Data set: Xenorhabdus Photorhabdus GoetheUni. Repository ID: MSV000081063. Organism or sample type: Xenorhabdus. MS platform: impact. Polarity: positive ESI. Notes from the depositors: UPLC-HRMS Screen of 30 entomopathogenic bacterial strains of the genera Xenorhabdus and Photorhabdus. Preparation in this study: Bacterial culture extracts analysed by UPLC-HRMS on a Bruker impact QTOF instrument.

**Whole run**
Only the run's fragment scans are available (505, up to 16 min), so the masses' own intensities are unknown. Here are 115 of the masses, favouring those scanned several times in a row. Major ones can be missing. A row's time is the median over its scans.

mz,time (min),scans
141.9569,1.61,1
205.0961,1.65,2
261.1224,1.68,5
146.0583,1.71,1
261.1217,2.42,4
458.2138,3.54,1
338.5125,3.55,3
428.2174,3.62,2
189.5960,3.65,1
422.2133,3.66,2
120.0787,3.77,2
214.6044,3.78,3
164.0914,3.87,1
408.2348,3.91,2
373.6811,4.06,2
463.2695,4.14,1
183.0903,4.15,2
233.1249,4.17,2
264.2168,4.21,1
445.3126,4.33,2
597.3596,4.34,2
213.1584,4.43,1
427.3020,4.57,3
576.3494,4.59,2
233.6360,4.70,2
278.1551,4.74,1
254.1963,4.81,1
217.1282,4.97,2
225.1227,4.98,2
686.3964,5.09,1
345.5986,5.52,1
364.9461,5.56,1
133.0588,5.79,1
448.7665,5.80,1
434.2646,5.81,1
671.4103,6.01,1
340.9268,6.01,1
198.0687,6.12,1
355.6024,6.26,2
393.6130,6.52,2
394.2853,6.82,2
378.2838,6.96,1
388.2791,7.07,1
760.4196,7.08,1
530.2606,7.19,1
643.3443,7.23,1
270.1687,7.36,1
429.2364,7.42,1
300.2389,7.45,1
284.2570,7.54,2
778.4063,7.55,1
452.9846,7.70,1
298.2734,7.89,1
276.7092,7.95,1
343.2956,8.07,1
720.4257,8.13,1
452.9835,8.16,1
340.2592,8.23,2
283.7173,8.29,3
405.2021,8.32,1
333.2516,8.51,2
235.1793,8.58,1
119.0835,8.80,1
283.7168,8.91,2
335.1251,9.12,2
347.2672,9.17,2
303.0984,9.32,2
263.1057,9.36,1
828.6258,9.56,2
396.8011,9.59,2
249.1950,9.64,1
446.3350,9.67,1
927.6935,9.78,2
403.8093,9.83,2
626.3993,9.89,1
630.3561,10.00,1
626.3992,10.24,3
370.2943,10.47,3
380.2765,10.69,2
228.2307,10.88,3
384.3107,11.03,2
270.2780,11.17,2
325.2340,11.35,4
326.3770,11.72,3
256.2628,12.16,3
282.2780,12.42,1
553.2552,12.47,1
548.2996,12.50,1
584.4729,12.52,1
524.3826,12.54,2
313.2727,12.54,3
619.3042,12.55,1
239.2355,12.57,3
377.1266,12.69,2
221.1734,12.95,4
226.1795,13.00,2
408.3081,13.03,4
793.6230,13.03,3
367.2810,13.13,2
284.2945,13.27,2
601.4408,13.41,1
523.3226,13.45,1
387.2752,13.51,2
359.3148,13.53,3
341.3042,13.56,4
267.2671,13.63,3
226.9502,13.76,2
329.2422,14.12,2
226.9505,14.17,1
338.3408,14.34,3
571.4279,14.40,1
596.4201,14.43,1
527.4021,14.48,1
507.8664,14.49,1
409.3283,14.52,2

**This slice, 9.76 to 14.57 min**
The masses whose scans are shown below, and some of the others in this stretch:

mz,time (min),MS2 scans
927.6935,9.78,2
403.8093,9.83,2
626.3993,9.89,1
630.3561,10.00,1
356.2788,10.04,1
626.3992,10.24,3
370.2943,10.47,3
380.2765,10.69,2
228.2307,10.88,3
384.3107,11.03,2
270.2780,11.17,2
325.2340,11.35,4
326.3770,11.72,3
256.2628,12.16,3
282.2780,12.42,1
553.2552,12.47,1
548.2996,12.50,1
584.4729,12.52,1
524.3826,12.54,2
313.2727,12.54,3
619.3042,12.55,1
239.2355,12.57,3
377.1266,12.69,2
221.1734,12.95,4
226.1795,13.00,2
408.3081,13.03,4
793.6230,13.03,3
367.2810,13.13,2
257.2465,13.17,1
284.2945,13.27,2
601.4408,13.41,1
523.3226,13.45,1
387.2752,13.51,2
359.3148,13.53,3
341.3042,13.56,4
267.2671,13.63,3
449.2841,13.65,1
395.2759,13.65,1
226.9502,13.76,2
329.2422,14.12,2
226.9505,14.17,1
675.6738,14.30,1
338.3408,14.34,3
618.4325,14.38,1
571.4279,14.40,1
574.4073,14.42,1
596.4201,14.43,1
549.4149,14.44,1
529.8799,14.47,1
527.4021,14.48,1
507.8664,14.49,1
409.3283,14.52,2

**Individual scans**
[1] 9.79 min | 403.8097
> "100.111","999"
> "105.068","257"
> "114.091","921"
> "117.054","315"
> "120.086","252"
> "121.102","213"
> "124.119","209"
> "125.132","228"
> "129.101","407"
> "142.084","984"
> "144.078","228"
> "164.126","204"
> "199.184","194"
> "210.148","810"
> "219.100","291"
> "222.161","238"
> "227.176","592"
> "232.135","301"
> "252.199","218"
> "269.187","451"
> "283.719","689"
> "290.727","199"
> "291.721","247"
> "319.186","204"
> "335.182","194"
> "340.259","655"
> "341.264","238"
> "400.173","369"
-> Small ions: 164.126 C7H18NO3+, 125.132 C9H17+, 100.111 C6H14N+.

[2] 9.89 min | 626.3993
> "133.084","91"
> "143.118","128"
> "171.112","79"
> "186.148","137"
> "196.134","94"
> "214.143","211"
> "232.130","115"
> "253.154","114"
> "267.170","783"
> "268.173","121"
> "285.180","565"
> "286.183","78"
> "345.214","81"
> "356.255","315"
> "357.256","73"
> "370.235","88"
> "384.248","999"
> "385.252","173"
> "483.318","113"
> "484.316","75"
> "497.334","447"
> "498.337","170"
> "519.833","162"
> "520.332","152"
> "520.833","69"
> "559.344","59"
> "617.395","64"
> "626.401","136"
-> Candidate ion formulas, none certain: C37H56NO7+, score 0.11.

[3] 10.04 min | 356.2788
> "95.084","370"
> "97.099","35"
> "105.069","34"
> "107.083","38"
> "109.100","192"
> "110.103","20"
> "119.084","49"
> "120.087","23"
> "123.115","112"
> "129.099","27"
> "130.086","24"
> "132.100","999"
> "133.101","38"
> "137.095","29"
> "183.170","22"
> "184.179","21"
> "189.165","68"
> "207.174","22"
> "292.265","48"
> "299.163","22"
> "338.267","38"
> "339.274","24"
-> Ion C20H38NO4+, likely [M+H]+ of C20H37NO4; structure open. (p = 0.94).
Peaks:
95.084 = C7H11+
109.100 = C8H13+
119.084 = C9H11+
123.115 = C9H15+
132.100 = C6H14NO2+

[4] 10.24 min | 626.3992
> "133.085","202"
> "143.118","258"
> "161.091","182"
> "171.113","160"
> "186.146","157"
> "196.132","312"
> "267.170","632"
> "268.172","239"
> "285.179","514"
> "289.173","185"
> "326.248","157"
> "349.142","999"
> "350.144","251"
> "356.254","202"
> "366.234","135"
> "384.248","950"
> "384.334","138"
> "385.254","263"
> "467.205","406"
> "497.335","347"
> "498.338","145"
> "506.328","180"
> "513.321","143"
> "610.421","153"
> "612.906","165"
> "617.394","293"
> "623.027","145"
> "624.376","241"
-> Small ions: 143.118 C7H15N2O+.

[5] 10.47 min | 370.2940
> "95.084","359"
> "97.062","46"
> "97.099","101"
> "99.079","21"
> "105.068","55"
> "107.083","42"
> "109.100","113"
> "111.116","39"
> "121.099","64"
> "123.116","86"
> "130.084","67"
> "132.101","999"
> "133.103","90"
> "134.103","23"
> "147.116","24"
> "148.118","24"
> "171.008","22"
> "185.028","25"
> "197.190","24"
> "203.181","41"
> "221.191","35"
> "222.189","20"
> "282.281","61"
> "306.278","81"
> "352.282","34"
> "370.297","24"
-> Best ion formula, uncertain: C21H40NO4+. (p = 0.80). Class: Carboxylic acids and derivatives.
Peaks:
95.084 = C7H11+
97.099 = C7H13+
105.068 = C8H9+
107.083 = C8H11+
109.100 = C8H13+
121.099 = C9H13+
123.116 = C9H15+
130.084 = C6H12NO2+
132.101 = C6H14NO2+
306.278 = C20H36NO+ loss of CH2O2 + H2O

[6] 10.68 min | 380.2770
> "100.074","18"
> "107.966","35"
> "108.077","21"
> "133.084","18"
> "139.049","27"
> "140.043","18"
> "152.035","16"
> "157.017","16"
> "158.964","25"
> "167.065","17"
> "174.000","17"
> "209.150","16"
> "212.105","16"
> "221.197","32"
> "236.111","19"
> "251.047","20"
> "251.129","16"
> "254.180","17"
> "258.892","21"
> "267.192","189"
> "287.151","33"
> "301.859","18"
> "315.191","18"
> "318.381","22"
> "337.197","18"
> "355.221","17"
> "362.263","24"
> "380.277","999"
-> Ion C20H39NNaO4+, likely [M+Na]+ of C20H39NO4; structure open. This ion alone may not settle the call. (p = 0.90).
Peaks:
100.074 = C5H10NO+
108.077 = C5H11NNa+
167.065 = C7H12NaO3+
362.263 = C20H37NNaO3+ loss of H2O
380.277 = C20H39NNaO4+ precursor

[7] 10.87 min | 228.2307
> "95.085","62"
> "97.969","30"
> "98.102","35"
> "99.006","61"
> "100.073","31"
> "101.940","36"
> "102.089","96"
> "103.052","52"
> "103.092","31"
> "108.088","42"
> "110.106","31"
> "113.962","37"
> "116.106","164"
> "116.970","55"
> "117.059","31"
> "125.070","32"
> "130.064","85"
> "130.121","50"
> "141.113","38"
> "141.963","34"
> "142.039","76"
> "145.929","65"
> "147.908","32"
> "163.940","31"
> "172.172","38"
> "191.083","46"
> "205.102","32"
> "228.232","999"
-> Best ion formula, uncertain: C14H30NO+.

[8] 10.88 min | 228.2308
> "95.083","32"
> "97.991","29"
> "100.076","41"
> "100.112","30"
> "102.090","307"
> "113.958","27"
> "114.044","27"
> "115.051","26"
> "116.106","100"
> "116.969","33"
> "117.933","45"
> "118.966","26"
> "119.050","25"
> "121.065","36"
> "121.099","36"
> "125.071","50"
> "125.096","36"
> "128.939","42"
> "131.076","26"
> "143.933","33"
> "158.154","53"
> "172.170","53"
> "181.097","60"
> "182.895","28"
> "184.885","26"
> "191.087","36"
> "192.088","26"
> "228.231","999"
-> [M+H]+ of C14H29NO; a weak lead is NN-Dimethyllauramide, CCCCCCCCCCCC(=O)N(C)C or something close to it. A better scan would help confirm this. (p = 0.62).
Peaks:
95.083 = C7H11+
100.076 = C5H10NO+ loss of C9H20
100.112 = C6H14N+ loss of C8H16O
102.090 = C5H12NO+ loss of C9H18
116.106 = C6H14NO+ loss of C8H16
121.099 = C9H13+
125.096 = C8H13O+
158.154 = C9H20NO+ loss of C5H10
172.170 = C10H22NO+ loss of C4H8
228.231 = C14H30NO+ precursor

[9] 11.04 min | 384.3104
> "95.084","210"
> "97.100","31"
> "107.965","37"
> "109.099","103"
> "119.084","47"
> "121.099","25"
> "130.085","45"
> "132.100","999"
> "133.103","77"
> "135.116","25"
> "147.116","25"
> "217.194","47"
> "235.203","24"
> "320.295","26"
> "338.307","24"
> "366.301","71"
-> Best ion formula, uncertain: C22H42NO4+. (p = 0.89).
Peaks:
95.084 = C7H11+
109.099 = C8H13+
119.084 = C9H11+
130.085 = C6H12NO2+
132.100 = C6H14NO2+

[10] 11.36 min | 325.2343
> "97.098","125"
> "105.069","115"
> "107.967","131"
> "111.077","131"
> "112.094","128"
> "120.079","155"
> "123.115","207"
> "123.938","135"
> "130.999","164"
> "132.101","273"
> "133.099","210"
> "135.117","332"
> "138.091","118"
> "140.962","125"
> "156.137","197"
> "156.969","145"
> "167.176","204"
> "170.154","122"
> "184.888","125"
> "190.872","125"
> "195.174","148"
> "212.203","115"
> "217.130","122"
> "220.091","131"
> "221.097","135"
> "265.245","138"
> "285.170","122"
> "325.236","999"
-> Small ions: 135.117 C10H15+, 97.098 C7H13+.

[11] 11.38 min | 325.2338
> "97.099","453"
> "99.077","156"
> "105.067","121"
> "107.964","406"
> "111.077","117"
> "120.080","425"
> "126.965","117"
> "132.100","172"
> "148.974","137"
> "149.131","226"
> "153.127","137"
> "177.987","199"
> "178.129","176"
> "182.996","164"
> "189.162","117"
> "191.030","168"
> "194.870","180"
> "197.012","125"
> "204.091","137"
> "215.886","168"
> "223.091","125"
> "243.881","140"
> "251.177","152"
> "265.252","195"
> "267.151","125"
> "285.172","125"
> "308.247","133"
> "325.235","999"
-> Small ions: 97.099 C7H13+.

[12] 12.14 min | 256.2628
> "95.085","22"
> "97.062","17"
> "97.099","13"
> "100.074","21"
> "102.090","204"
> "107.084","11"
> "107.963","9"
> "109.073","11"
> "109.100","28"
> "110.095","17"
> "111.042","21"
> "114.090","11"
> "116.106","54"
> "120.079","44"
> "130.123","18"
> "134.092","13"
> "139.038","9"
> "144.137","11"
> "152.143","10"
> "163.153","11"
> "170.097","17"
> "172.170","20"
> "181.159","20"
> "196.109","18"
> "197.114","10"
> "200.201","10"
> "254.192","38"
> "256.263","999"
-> Ion C16H34NO+, likely [M+H]+ of C16H33NO; structure open. (p = 0.94).
Peaks:
95.085 = C7H11+
97.062 = C6H9O+
97.099 = C7H13+ loss of C9H21NO
100.074 = C5H10NO+ loss of C11H24
102.090 = C5H12NO+ loss of C11H22
107.084 = C8H11+
109.100 = C8H13+
110.095 = C7H12N+
114.090 = C6H12NO+ loss of C10H22
116.106 = C6H14NO+ loss of C10H20
130.123 = C7H16NO+ loss of C9H18
144.137 = C8H18NO+ loss of C8H16
172.170 = C10H22NO+ loss of C6H12
200.201 = C12H26NO+ loss of C4H8
256.263 = C16H34NO+ precursor
Possible structures for C16H33NO [M+H]+ (probability):
Palmitamide, CCCCCCCCCCCCCCCC(N)=O: 10%
N,N-dimethyltetradecanamide, CCCCCCCCCCCCCC(=O)N(C)C: 5%
N-methylpentadecanamide, CCCCCCCCCCCCCCC(=O)NC: 4%
none of these: 81%

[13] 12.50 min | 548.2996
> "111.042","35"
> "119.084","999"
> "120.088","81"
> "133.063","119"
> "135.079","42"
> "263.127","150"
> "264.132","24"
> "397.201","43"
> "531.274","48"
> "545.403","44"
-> Precursor ion composition C22H42N7O9+; no structure assigned.
Peaks:
119.084 = C9H11+
133.063 = C9H9O+
135.079 = C9H11O+
531.274 = C22H39N6O9+ loss of NH3

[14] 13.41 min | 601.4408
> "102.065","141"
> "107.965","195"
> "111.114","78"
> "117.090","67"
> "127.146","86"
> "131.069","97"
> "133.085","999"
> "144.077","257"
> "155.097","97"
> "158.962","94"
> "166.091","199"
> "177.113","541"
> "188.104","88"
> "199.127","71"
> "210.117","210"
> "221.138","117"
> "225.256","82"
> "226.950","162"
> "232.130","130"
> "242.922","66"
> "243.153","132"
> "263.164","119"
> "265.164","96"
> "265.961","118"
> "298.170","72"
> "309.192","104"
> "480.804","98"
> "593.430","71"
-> Small ions: 127.146 C9H19+, 111.114 C8H15+.

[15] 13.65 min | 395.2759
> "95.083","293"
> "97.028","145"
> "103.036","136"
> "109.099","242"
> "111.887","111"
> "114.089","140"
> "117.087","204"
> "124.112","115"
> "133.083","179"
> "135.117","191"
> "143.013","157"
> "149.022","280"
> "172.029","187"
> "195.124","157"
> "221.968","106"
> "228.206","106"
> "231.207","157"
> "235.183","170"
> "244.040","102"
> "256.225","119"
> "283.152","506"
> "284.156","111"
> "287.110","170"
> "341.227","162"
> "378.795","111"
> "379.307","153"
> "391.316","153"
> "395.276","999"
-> Small ions: 135.117 C10H15+, 124.112 C8H14N+, 103.036 C4H7O3+.

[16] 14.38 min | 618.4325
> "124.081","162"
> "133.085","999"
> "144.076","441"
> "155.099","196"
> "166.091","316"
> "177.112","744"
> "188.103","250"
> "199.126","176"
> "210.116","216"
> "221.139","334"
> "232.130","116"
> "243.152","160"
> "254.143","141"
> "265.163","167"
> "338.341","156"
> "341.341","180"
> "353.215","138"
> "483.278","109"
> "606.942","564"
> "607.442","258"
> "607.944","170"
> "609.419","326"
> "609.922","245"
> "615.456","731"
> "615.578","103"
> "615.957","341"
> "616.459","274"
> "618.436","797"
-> Unassigned.

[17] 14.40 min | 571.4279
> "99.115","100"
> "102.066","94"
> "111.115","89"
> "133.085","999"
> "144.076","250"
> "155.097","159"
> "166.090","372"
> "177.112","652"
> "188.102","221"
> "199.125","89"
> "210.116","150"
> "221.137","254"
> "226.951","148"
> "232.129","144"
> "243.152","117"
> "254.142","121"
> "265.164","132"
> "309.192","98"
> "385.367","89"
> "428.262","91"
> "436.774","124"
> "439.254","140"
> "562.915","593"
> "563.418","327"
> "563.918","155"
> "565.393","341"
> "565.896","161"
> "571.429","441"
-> Small ions: 111.115 C8H15+, 99.115 C7H15+.

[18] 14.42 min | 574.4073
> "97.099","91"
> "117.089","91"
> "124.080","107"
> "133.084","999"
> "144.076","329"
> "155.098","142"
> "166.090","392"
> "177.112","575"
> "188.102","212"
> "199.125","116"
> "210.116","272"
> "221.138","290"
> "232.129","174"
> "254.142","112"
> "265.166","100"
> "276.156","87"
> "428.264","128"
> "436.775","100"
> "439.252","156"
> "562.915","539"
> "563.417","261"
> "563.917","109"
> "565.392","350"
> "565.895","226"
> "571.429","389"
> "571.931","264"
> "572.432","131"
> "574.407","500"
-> Small ions: 97.099 C7H13+.

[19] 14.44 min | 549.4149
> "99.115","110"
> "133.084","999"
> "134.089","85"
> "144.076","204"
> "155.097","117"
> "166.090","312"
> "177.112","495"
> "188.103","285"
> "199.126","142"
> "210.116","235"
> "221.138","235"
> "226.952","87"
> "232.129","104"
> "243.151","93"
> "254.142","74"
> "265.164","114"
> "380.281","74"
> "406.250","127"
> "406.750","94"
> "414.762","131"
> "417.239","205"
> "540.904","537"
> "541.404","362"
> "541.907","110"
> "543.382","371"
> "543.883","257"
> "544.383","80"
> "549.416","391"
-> Small ions: 99.115 C7H15+.

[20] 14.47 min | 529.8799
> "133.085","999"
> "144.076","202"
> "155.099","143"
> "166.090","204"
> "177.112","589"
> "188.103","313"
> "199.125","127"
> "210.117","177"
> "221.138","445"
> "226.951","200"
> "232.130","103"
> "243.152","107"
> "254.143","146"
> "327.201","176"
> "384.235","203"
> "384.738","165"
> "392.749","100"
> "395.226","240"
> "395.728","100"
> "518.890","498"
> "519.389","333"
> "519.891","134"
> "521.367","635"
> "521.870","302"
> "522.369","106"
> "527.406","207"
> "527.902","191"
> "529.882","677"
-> Unassigned.

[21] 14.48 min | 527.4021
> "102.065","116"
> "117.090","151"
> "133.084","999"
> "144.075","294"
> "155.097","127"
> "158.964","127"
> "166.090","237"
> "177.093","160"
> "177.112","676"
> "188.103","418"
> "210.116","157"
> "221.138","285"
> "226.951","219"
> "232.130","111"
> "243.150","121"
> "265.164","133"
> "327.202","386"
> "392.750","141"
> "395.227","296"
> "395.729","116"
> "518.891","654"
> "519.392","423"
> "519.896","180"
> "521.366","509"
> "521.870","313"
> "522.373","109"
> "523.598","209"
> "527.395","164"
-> Unassigned.

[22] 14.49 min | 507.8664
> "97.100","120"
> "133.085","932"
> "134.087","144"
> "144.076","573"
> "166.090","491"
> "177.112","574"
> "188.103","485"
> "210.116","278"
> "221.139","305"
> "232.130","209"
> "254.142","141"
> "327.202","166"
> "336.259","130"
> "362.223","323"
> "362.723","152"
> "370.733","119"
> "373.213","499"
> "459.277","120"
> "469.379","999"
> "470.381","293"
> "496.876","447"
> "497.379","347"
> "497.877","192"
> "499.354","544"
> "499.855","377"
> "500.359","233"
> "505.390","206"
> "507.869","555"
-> Small ions: 97.100 C7H13+.

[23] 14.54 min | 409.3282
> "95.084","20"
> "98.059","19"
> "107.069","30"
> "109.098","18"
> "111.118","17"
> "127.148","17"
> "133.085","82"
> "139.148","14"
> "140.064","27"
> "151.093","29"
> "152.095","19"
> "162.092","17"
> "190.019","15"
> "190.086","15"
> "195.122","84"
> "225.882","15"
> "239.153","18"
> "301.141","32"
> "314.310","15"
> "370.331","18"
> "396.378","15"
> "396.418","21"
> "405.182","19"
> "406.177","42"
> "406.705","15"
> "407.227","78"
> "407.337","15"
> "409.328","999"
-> Best ion formula, uncertain: C23H46NaO4+. This ion alone may not settle the call.

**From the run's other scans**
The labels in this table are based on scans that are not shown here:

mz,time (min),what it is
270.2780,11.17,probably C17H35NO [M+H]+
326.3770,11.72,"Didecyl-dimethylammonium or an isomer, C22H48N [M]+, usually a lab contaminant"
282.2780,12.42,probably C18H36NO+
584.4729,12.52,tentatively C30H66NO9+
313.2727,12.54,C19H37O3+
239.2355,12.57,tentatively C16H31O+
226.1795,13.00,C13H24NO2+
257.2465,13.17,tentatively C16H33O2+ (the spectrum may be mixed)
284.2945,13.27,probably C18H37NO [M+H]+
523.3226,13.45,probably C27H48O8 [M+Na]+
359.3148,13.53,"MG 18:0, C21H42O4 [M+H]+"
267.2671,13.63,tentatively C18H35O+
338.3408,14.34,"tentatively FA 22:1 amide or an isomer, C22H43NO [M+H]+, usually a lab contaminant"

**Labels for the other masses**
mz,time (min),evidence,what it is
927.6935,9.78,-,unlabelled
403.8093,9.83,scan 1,unlabelled
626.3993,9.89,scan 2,unlabelled
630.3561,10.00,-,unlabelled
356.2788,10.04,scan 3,probably C20H37NO4 [M+H]+
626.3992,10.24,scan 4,unlabelled
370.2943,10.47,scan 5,tentatively C21H40NO4+
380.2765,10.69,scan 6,probably C20H39NO4 [M+Na]+
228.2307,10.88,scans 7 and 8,"tentatively NN-Dimethyllauramide or an isomer, C14H29NO [M+H]+, usually a lab contaminant"
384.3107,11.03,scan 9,tentatively C22H42NO4+
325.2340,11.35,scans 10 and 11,unlabelled
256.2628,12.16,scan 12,probably C16H33NO [M+H]+
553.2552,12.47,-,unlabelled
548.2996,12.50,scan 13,C22H42N7O9+
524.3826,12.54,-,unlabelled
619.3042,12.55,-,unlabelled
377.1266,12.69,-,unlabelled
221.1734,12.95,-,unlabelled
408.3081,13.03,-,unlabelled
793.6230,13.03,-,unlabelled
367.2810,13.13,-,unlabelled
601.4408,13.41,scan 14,unlabelled
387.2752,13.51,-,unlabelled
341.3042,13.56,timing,probably [M+H-H2O]+ of the molecule that gives 359.3148 (MG 18:0)
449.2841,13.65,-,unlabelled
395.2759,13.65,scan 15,unlabelled
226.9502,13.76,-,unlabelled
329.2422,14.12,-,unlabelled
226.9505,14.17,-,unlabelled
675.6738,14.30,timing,"probably [2M+H]+ of the molecule that gives 338.3408 (tentatively FA 22:1 amide or an isomer), usually a lab contaminant"
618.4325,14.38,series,"likely an ethoxylated polymer, in a series 44.026 Da apart in neutral mass"
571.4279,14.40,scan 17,unlabelled
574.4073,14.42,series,"likely an ethoxylated polymer, in a series 44.026 Da apart in neutral mass"
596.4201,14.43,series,"likely an ethoxylated polymer, in a series 44.026 Da apart in neutral mass"
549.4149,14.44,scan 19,unlabelled
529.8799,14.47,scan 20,unlabelled
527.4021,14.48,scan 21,unlabelled
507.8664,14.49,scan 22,unlabelled
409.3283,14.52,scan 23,tentatively C23H46NaO4+

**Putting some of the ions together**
- At 13.53 min, 2 masses probably come from one molecule, MG 18:0 (C21H42O4): 359.3148 [M+H]+ and 341.3042 [M+H-H2O]+.
- At 14.34 min, 2 masses probably come from one molecule, tentatively FA 22:1 amide or an isomer (C22H43NO), usually a lab contaminant: 338.3408 [M+H]+ and 675.6738 [2M+H]+.